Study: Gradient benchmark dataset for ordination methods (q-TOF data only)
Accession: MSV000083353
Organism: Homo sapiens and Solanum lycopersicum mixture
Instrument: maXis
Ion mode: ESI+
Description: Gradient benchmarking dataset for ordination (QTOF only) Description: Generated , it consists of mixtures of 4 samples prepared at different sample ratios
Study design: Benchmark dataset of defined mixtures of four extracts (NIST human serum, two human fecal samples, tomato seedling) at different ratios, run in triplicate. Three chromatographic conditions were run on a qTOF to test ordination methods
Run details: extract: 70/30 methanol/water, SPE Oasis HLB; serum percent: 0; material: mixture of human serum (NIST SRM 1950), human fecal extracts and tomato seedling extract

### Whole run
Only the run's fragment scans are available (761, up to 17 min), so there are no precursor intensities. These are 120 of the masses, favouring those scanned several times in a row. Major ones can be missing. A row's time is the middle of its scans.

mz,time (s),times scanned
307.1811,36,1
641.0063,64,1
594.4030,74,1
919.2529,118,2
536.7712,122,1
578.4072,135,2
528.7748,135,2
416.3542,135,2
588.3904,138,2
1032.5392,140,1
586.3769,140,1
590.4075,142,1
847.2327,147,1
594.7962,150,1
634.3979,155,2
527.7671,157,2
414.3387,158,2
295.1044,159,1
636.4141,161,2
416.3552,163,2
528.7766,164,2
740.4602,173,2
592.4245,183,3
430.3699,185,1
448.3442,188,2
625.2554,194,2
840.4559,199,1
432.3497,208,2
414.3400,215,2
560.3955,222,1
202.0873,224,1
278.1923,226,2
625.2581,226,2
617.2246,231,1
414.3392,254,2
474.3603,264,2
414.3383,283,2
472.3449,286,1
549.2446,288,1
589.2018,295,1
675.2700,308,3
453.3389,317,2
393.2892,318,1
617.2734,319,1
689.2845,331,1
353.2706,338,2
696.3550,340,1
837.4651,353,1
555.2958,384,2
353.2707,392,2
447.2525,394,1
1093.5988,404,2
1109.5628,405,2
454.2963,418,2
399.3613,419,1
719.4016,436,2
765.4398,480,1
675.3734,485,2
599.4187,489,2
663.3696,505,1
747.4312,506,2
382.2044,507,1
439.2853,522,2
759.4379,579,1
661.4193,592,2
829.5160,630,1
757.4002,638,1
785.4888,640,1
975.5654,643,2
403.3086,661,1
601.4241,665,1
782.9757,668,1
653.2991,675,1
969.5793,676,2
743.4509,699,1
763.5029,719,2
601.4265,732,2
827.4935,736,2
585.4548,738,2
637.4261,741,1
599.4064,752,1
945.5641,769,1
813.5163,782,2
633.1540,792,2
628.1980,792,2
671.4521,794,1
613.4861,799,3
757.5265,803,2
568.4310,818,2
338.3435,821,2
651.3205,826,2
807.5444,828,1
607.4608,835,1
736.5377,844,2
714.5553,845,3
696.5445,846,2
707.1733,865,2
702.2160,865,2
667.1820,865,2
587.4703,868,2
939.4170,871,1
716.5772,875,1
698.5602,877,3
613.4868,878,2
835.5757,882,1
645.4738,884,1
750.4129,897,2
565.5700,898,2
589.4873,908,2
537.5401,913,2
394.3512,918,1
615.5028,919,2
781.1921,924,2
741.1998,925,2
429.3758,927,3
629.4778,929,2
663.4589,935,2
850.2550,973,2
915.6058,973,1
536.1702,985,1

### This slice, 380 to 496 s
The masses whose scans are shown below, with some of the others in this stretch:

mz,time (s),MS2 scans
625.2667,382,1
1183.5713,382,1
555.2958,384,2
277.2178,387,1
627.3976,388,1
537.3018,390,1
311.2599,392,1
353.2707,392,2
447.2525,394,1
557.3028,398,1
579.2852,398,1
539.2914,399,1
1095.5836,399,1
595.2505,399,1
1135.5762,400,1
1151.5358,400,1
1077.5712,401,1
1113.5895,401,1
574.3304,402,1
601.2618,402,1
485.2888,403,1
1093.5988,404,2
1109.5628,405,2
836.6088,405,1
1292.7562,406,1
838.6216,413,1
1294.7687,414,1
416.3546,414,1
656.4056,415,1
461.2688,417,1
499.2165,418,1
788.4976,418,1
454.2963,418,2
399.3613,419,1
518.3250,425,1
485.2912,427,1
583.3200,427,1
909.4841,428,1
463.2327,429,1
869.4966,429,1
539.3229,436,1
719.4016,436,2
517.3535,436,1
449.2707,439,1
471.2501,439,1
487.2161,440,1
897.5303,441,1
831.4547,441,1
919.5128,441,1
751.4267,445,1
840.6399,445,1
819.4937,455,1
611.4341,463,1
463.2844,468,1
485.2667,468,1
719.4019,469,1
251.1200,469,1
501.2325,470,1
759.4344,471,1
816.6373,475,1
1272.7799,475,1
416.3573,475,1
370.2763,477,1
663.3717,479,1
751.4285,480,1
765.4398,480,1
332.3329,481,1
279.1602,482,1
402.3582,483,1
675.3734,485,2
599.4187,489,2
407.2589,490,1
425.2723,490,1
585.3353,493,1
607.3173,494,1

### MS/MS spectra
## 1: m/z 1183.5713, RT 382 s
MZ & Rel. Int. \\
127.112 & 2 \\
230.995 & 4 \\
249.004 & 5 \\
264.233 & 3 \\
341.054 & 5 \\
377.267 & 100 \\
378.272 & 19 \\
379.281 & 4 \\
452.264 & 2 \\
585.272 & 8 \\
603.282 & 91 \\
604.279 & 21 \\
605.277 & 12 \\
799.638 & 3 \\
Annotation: Composition C54H96NaO22S2+; not identified further. This ion alone may not settle the call. Some main peaks are unassigned, so the spectrum may be mixed.

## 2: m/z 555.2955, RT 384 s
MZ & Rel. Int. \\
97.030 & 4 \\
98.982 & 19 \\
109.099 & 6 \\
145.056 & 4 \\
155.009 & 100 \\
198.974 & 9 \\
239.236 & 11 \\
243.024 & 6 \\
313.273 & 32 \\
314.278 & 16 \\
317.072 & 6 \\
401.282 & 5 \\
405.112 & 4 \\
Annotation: Probably LPI 16:0, C25H49O12P, as [M+H-H2O]+.
Peak assignments:
- 155.009 = C3H8O5P+
- 239.236 = C16H31O+
- 243.024 = C6H12O8P+
- 313.273 = C19H37O3+
- 401.282 = C22H42O4P+ (C3H6O7 lost)

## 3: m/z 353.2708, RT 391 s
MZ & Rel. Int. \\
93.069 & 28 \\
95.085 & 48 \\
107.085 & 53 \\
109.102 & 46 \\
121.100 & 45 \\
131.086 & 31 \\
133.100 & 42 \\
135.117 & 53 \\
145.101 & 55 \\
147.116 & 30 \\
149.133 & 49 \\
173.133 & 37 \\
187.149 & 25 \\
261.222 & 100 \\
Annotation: Probably MG 18:3, C21H36O4, as [M+H]+.
Peak assignments:
- 93.069 = C7H9+
- 95.085 = C7H11+
- 107.085 = C8H11+
- 121.100 = C9H13+
- 131.086 = C10H11+
- 133.100 = C10H13+
- 135.117 = C10H15+
- 145.101 = C11H13+
- 147.116 = C11H15+
- 173.133 = C13H17+
- 187.149 = C14H19+
- 261.222 = C18H29O+ (C3H8O3 lost)

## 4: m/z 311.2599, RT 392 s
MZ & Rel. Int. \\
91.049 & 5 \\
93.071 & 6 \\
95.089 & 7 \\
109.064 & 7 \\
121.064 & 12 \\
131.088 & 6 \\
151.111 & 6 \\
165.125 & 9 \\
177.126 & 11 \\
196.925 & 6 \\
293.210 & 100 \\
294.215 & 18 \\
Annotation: Tentative composition C19H35O3+. The call may need more than this one scan. Some main peaks are unassigned, so the spectrum may be mixed.

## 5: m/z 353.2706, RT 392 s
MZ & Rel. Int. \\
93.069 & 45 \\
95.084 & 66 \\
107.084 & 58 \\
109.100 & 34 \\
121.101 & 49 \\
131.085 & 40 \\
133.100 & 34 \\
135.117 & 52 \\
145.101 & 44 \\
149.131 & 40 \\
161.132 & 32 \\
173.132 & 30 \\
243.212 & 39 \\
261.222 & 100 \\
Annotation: Lipid MG 18:3 (C21H36O4, [M+H]+); chains and positions are not fixed.
Peak assignments:
- 93.069 = C7H9+
- 95.084 = C7H11+
- 109.100 = C8H13+
- 121.101 = C9H13+
- 131.085 = C10H11+
- 133.100 = C10H13+
- 135.117 = C10H15+
- 145.101 = C11H13+
- 149.131 = C11H17+
- 161.132 = C12H17+ (C9H20O4 lost)
- 173.132 = C13H17+
- 261.222 = C18H29O+ (C3H8O3 lost)

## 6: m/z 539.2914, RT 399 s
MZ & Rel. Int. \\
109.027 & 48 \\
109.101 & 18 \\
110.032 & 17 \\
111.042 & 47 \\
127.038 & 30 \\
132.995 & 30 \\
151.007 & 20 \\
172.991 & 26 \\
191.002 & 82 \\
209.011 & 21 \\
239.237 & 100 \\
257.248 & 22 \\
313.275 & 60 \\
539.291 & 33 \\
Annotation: Composition C25H47O10S+; not identified further. This ion alone may not settle the call.
Peak assignments:
- 109.027 = C6H5O2+
- 109.101 = C8H13+
- 127.038 = C6H7O3+
- 132.995 = C4H5O3S+
- 209.011 = C6H9O6S+
- 239.237 = C16H31O+
- 257.248 = C16H33O2+
- 539.291 = C25H47O10S+ precursor

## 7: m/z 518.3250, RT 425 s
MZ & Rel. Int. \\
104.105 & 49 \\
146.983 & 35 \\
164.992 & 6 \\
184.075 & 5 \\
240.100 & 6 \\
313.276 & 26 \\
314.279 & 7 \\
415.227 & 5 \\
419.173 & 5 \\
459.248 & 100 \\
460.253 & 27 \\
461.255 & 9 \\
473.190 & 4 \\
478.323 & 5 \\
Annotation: Lipid LPC 16:0 (C24H50NO7P, [M+Na]+); chains and positions are not fixed.
Peak assignments:
- 146.983 = C4H4O4P+
- 164.992 = C2H7NaO5P+
- 184.075 = C12H10NO+
- 313.276 = C22H35N+•
- 459.248 = C21H41NaO7P+ (C3H9N lost)

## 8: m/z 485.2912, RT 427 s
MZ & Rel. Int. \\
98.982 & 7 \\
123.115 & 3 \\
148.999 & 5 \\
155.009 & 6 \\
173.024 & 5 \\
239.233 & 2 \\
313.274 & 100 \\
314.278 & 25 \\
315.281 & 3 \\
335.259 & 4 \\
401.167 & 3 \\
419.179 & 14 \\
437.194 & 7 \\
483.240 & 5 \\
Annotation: Lipid LPG 16:0 (C22H45O9P, [M+H]+); chains and positions are not fixed.
Peak assignments:
- 148.999 = C4H6O4P+
- 313.274 = C19H37O3+ (C3H9O6P lost)

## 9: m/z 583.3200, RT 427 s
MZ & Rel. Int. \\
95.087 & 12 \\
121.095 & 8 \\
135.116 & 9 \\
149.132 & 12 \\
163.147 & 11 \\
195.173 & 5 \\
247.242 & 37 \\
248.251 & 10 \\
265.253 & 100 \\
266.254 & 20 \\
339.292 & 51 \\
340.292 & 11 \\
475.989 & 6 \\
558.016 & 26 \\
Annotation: Low-mass fragments fit 163.147 C12H19+, 149.132 C11H17+, 135.116 C10H15+. No confident formula. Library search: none.

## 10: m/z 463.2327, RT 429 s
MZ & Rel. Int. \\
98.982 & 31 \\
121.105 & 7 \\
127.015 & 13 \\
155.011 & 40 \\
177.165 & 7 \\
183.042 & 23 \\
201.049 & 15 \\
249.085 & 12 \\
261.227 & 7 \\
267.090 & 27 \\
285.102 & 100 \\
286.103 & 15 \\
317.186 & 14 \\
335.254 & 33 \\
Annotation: No confident formula. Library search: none.

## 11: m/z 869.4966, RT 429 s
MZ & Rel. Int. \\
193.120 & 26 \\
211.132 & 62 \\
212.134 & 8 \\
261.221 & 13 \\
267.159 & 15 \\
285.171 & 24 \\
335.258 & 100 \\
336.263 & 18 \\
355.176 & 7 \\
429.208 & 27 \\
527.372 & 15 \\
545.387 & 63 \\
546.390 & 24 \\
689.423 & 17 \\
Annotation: Mass differences fit C6H12O6 to 689.423, C12H20O10 to 545.387. No confident formula. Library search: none.

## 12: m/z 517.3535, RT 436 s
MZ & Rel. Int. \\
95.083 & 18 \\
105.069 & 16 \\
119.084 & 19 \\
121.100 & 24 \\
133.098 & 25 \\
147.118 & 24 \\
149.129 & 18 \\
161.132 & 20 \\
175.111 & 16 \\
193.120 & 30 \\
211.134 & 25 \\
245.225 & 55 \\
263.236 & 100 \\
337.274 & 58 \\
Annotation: Low-mass fragments fit 161.132 C12H17+, 105.069 C8H9+. No confident formula. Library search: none.

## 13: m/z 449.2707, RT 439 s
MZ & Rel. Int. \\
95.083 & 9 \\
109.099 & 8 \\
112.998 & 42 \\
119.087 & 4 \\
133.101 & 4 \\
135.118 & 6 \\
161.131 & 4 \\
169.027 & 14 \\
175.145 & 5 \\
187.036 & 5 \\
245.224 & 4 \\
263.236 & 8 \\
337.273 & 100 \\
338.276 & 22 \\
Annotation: [M+H]+ of C22H41O7P; a weak lead is CCCCCC=CCC=CCCCCCCCC(=O)OCC(O)COP(=O)(O)OC or something close to it. This scan alone may not settle the call.
Peak assignments:
- 133.101 = C10H13+
- 187.036 = C4H12O6P+
- 263.236 = C18H31O+ (C4H11O6P lost)
- 337.273 = C21H37O3+ (CH5O4P lost)

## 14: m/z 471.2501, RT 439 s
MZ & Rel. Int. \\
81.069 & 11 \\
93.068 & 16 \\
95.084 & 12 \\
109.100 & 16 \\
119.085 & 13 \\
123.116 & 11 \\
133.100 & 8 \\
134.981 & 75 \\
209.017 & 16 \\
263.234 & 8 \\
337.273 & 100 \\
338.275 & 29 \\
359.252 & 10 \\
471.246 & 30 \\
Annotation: Comes out with scan 13, and the two masses fit one molecule, C22H41O7P, as [M+H]+ there and [M+Na]+ here. [M+Na]+ of C22H41O7P; a weak lead is CCCCCC=CCC=CCCCCCCCC(=O)OCC(O)COP(=O)(O)OC or something close to it. Likely class: Glycerophospholipids.
Peak assignments:
- 109.100 = C8H13+
- 119.085 = C9H11+
- 123.116 = C9H15+
- 133.100 = C10H13+
- 134.981 = CH5NaO4P+
- 209.017 = C4H11NaO6P+
- 263.234 = C16H32NaO+
- 337.273 = C21H37O3+ (CH4NaO4P lost)
- 359.252 = C21H36NaO3+ (CH5O4P lost)
- 471.246 = C22H41NaO7P+ precursor
Chance of each structure for C22H41O7P [M+Na]+:
- 0.33 CCCCCC=CCC=CCCCCCCCC(=O)OCC(O)COP(=O)(O)OC
- 0.06 CCCCCC=CCC=CCCCCCCCC(=O)OC(CO)COP(=O)(O)OC (in silico)
- 0.61 something else

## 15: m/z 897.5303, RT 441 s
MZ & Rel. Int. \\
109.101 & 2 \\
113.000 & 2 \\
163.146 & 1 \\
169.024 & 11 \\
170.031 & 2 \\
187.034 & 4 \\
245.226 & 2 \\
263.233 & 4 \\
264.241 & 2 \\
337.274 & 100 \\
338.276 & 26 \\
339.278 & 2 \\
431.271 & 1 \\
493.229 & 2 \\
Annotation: Comes out with scan 13, and together they fit one molecule, C22H41O7P, as [M+H]+ there and [2M+H]+ here. [2M+H]+ of C22H41O7P; a weak lead is CCCCCC=CCC=CCCCCCCCC(=O)OCC(O)COP(=O)(O)OC or something close to it. This ion alone may not settle the call.
Peak assignments:
- 337.274 = C21H37O3+

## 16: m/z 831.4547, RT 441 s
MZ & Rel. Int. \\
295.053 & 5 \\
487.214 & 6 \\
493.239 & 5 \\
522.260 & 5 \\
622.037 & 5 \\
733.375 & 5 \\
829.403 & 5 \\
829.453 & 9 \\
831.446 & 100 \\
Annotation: Tentative composition C43H68NaO14+.

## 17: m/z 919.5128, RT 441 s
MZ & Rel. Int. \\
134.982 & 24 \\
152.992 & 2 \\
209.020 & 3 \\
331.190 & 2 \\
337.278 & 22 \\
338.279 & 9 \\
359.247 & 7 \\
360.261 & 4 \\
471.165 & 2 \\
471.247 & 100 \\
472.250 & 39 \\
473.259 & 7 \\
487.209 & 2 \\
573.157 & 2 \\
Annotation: Elutes with scan 13, and together they fit one molecule, C22H41O7P, as [M+H]+ there and [2M+Na]+ here. That would make the ion C44H82NaO14P2+.
Peak assignments:
- 134.982 = CH5NaO4P+

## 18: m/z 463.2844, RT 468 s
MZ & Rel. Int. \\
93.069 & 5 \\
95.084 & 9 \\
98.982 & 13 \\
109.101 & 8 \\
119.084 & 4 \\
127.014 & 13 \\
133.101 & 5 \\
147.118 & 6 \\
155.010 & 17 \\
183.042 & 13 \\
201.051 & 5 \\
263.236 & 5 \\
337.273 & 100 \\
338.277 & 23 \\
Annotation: [M+H]+ of C23H43O7P; a weak lead is CCCCCC=CCC=CCCCCCCCC(=O)OCC(O)COP(=O)(O)OCC or something close to it. Likely class: Glycerophospholipids.
Peak assignments:
- 93.069 = C7H9+
- 109.101 = C8H13+
- 127.014 = C2H8O4P+
- 133.101 = C10H13+
- 155.010 = C3H8O5P+
- 183.042 = C5H12O5P+
- 201.051 = C5H14O6P+
- 263.236 = C18H31O+
- 337.273 = C21H37O3+ (C2H7O4P lost)
Chance of each structure for C23H43O7P [M+H]+:
- 0.24 CCCCCC=CCC=CCCCCCCCC(=O)OCC(O)COP(=O)(O)OCC
- 0.05 CCCCCC=CCC=CCCCCCCCC(=O)OC(CO)COP(=O)(O)OCC (in silico)
- 0.71 something else

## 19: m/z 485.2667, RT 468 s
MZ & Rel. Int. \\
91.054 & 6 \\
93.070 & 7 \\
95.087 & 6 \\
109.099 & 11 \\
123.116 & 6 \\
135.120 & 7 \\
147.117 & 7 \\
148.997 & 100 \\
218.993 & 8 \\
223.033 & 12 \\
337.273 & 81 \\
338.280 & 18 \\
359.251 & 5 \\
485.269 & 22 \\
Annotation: Elutes with scan 18, and the two masses fit one molecule, C23H43O7P, as [M+H]+ there and [M+Na]+ here. [M+Na]+ of C23H43O7P; a weak lead is CCCCCC=CCC=CCCCCCCCC(=O)OCC(O)COP(=O)(O)OCC or something close to it.
Peak assignments:
- 91.054 = C7H7+
- 93.070 = C7H9+
- 123.116 = C9H15+
- 147.117 = C11H15+
- 148.997 = C2H7NaO4P+
- 223.033 = C5H13NaO6P+
- 337.273 = C21H37O3+ (C2H6NaO4P lost)
Chance of each structure for C23H43O7P [M+Na]+:
- 0.18 CCCCCC=CCC=CCCCCCCCC(=O)OCC(O)COP(=O)(O)OCC
- 0.07 CCCCCC=CCC=CCCCCCCCC(=O)OCC(O)COP(=O)(OC)OC (in silico)
- 0.75 something else

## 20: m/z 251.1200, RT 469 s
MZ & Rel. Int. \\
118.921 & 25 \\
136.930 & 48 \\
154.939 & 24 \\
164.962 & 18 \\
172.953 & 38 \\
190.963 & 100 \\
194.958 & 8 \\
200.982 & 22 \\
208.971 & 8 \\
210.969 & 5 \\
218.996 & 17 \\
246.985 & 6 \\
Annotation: Likely inorganic or metal-containing ion.

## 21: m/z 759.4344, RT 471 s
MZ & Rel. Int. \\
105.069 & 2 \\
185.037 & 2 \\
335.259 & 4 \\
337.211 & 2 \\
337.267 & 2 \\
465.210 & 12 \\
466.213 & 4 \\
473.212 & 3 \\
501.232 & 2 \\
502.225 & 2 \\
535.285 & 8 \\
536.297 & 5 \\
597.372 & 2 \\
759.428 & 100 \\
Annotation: Mass differences fit C6H10O5 to 597.372. No confident formula. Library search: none.

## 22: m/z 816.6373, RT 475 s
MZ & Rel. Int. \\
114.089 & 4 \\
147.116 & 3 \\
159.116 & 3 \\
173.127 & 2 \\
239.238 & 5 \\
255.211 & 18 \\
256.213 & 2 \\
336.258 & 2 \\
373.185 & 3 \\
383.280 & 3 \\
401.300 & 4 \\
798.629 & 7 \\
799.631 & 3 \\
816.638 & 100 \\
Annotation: Low-mass fragments fit 159.116 C12H15+, 147.116 C11H15+. No confident formula. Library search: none.

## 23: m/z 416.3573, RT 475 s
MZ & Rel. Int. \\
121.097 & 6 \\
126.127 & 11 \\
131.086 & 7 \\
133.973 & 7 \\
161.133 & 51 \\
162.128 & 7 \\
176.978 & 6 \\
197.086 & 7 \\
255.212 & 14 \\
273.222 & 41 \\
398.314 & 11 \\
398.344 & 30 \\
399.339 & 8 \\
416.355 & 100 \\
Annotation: Mass differences fit H2O to 398.344. Low-mass fragments fit 162.128 C11H16N+, 161.133 C12H17+, 131.086 C10H11+, 126.127 C8H16N+, 121.097 C4H13N2O2+. No confident formula. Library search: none.

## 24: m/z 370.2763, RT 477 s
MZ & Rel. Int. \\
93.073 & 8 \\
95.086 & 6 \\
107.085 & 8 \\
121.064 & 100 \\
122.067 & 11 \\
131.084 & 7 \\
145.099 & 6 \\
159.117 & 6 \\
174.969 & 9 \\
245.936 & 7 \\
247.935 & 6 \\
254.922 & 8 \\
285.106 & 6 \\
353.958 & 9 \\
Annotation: Composition C24H36NO2+; not identified further.
Peak assignments:
- 107.085 = C8H11+
- 121.064 = C8H9O+
- 131.084 = C10H11+
- 159.117 = C12H15+

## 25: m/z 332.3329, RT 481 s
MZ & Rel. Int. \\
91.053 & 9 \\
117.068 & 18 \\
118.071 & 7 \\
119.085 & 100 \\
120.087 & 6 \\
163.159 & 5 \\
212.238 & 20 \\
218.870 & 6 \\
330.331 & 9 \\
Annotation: [M]+ of C23H42N; probably dodecyl-[(4-ethylphenyl)methyl]-dimethylazanium, CCCCCCCCCCCC[N+](C)(C)Cc1ccc(CC)cc1 or a near isomer. Likely class: Benzene and substituted derivatives.
Peak assignments:
- 91.053 = C7H7+
- 119.085 = C9H11+
- 212.238 = C14H30N+ (C9H12 lost)

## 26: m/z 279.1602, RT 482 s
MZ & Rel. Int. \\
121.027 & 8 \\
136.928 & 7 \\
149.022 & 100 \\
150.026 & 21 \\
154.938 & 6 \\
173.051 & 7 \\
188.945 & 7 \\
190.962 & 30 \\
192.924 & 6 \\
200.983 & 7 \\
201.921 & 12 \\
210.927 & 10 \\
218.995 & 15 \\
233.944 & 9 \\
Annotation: Ion C16H23O4+, likely [M+H]+ of C16H22O4; structure open. Likely class: Benzene and substituted derivatives.
Peak assignments:
- 121.027 = C7H5O2+ (C9H18O2 lost)
- 149.022 = C8H5O3+ (C8H18O lost)
Chance of each structure for C16H22O4 [M+H]+:
- 0.39 Dibutyl phthalate, CCCCOC(=O)c1ccccc1C(=O)OCCCC
- 0.06 Diisobutyl phthalate, CC(C)COC(=O)c1ccccc1C(=O)OCC(C)C
- 0.55 something else

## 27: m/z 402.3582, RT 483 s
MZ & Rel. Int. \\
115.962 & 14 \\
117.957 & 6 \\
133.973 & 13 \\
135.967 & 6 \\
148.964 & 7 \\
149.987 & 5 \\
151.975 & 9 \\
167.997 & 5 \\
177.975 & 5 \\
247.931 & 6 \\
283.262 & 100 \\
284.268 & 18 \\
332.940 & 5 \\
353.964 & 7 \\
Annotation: Tentative composition C23H48NO4+. This scan alone may not settle the call.
Peak assignments:
- 283.262 = C18H35O2+ (C5H13NO2 lost)

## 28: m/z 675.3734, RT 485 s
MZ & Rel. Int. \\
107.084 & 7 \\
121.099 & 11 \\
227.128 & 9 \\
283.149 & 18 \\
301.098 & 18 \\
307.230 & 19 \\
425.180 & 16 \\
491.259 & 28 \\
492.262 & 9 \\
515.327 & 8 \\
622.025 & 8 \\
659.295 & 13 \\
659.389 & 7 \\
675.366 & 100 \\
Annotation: No confident formula. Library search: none.

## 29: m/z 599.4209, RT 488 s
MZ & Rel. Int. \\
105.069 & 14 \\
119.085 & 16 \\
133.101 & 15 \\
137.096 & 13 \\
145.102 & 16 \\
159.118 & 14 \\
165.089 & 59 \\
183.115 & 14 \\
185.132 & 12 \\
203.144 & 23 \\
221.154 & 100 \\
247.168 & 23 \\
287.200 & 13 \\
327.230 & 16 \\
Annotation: Low-mass fragments fit 145.102 C11H13+, 137.096 C9H13O+, 133.101 C10H13+, 119.085 C9H11+. No confident formula. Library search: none.

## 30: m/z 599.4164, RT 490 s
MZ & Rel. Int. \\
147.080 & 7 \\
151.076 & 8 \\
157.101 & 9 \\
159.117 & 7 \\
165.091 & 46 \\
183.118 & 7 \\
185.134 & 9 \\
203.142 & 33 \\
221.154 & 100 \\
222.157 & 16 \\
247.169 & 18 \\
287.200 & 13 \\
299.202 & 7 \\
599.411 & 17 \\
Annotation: Tentative composition C40H55O4+. Likely class: Prenol lipids.
Peak assignments:
- 147.080 = C10H11O+
- 151.076 = C9H11O2+
- 157.101 = C12H13+
- 159.117 = C12H15+
- 165.091 = C10H13O2+
- 203.142 = C14H19O+
- 221.154 = C14H21O2+
- 247.169 = C16H23O2+
- 287.200 = C19H27O2+
- 599.411 = C40H55O4+ precursor

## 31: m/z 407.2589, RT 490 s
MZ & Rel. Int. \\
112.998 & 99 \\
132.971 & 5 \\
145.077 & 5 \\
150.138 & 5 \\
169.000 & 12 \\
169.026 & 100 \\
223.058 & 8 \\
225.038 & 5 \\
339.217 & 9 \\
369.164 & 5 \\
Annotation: Composition C20H40O6P+; not identified further. This ion alone may not settle the call.

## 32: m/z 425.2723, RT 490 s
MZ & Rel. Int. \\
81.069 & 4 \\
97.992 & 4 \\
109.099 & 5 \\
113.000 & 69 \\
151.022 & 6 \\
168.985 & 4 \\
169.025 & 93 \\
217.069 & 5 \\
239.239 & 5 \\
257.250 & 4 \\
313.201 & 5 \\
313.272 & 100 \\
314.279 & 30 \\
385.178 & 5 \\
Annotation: [M+H]+ of C20H41O7P; a weak lead is CCCCCCCCCCCCCCCC(=O)OCC(O)COP(=O)(O)OC or something close to it. Likely class: Glycerophospholipids.
Peak assignments:
- 113.000 = CH6O4P+
- 169.025 = C4H10O5P+
- 313.272 = C19H37O3+ (CH5O4P lost)
Chance of each structure for C20H41O7P [M+H]+:
- 0.36 CCCCCCCCCCCCCCCC(=O)OCC(O)COP(=O)(O)OC
- 0.05 CCCCCCCCCCCCCCCC(=O)OC(CO)COP(=O)(O)OC (in silico)
- 0.59 something else

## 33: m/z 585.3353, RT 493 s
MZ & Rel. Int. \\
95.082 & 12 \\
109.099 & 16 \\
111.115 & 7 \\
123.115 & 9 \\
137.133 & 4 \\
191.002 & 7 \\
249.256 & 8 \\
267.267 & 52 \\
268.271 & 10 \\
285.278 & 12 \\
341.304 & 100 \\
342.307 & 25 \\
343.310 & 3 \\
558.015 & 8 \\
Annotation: Probably SQMG 18:0, C27H52O11S, as [M+H]+.
Peak assignments:
- 249.256 = C18H33+
- 267.267 = C18H35O+
- 285.278 = C18H37O2+
- 341.304 = C21H41O3+

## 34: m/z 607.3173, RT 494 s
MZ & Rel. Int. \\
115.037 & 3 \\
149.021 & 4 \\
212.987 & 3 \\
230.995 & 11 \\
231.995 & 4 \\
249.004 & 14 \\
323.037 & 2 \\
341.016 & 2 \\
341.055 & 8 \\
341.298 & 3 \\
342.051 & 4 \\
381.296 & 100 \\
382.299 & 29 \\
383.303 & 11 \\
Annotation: Elutes with scan 33, and together they fit one molecule, C27H52O11S, as [M+H]+ there and [M+Na]+ here. Probably SQMG 18:0, C27H52O11S, as [M+Na]+.
Peak assignments:
- 230.995 = C8H7O6S+
- 249.004 = C6H10NaO7S+
- 381.296 = C21H42NaO4+

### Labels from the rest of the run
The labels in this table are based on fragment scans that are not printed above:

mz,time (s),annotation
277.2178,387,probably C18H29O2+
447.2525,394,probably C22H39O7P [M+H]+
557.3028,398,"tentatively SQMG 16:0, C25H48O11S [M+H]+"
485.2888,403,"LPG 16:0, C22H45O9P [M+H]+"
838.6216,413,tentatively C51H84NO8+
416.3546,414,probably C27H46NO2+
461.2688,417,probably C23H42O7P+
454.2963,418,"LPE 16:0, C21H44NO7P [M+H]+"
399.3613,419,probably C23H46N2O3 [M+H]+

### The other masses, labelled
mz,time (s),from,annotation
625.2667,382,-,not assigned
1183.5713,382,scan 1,probably C54H96NaO22S2+ (the spectrum may be mixed)
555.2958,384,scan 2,"likely LPI 16:0, C25H49O12P [M+H-H2O]+"
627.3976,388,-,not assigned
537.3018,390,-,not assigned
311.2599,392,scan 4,tentatively C19H35O3+ (the spectrum may be mixed)
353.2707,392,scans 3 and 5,"likely MG 18:3, C21H36O4 [M+H]+"
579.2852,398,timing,probably [M+Na]+ of the molecule that gives 557.3028 (tentatively SQMG 16:0)
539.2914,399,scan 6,probably C25H47O10S+
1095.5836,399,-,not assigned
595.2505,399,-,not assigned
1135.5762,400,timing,probably [2M+Na]+ of the molecule that gives 557.3028 (tentatively SQMG 16:0)
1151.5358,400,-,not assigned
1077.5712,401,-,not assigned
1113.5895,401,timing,probably [2M+H]+ of the molecule that gives 557.3028 (tentatively SQMG 16:0)
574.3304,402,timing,probably [M+NH4]+ of the molecule that gives 557.3028 (tentatively SQMG 16:0)
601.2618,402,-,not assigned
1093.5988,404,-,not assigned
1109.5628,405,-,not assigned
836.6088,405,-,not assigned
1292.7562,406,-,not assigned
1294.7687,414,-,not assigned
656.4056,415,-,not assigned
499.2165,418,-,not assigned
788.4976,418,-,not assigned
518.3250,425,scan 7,"LPC 16:0, C24H50NO7P [M+Na]+"
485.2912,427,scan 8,"LPG 16:0, C22H45O9P [M+H]+"
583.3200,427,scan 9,not assigned
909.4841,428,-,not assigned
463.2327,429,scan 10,not assigned
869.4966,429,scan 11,not assigned
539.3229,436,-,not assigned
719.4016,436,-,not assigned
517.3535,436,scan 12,not assigned
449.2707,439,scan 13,"tentatively CCCCCC=CCC=CCCCCCCCC(=O)OCC(O)COP(=O)(O)OC or an isomer, C22H41O7P [M+H]+"
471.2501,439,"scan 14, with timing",probably [M+Na]+ of the molecule that gives 449.2707 (tentatively CCCCCC=CCC=CCCCCCCCC(=O)OCC(O)COP(=O)(O)OC or an isomer)
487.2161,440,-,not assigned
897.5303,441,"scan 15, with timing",probably [2M+H]+ of the molecule that gives 449.2707 (tentatively CCCCCC=CCC=CCCCCCCCC(=O)OCC(O)COP(=O)(O)OC or an isomer)
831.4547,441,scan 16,tentatively C43H68NaO14+
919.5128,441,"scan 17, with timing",probably [2M+Na]+ of the molecule that gives 449.2707 (tentatively CCCCCC=CCC=CCCCCCCCC(=O)OCC(O)COP(=O)(O)OC or an isomer)
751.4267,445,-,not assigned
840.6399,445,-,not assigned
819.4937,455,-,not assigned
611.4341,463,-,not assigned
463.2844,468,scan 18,"tentatively CCCCCC=CCC=CCCCCCCCC(=O)OCC(O)COP(=O)(O)OCC or an isomer, C23H43O7P [M+H]+"
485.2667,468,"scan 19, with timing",probably [M+Na]+ of the molecule that gives 463.2844 (tentatively CCCCCC=CCC=CCCCCCCCC(=O)OCC(O)COP(=O)(O)OCC or an isomer)
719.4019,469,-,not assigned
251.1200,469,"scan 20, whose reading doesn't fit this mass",not assigned
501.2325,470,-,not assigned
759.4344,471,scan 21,not assigned
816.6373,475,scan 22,not assigned
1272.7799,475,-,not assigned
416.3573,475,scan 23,not assigned
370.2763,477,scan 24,C24H36NO2+
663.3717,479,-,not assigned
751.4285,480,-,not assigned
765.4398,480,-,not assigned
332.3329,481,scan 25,"likely dodecyl-[(4-ethylphenyl)methyl]-dimethylazanium or an isomer, C23H42N [M]+, usually a lab contaminant"
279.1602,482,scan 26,probably C16H22O4 [M+H]+
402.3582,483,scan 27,tentatively C23H48NO4+
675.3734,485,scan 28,not assigned
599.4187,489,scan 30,tentatively C40H55O4+
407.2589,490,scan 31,probably C20H40O6P+
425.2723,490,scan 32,"tentatively CCCCCCCCCCCCCCCC(=O)OCC(O)COP(=O)(O)OC or an isomer, C20H41O7P [M+H]+"
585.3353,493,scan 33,"likely SQMG 18:0, C27H52O11S [M+H]+"
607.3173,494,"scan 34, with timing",probably [M+Na]+ of the molecule that gives 585.3353 (likely SQMG 18:0)

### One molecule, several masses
- At 398 s, 5 masses probably come from one molecule, tentatively SQMG 16:0 (C25H48O11S): 557.3028 [M+H]+, 579.2852 [M+Na]+, 574.3304 [M+NH4]+, 1113.5895 [2M+H]+ and 1135.5762 [2M+Na]+.
- At 439 s, 4 masses probably come from one molecule, tentatively CCCCCC=CCC=CCCCCCCCC(=O)OCC(O)COP(=O)(O)OC or an isomer (C22H41O7P): 449.2707 [M+H]+, 471.2501 [M+Na]+, 897.5303 [2M+H]+ and 919.5128 [2M+Na]+.
- At 468 s, 2 masses probably come from one molecule, tentatively CCCCCC=CCC=CCCCCCCCC(=O)OCC(O)COP(=O)(O)OCC or an isomer (C23H43O7P): 463.2844 [M+H]+ and 485.2667 [M+Na]+.
- At 493 s, 2 masses probably come from one molecule, likely SQMG 18:0 (C27H52O11S): 585.3353 [M+H]+ and 607.3173 [M+Na]+.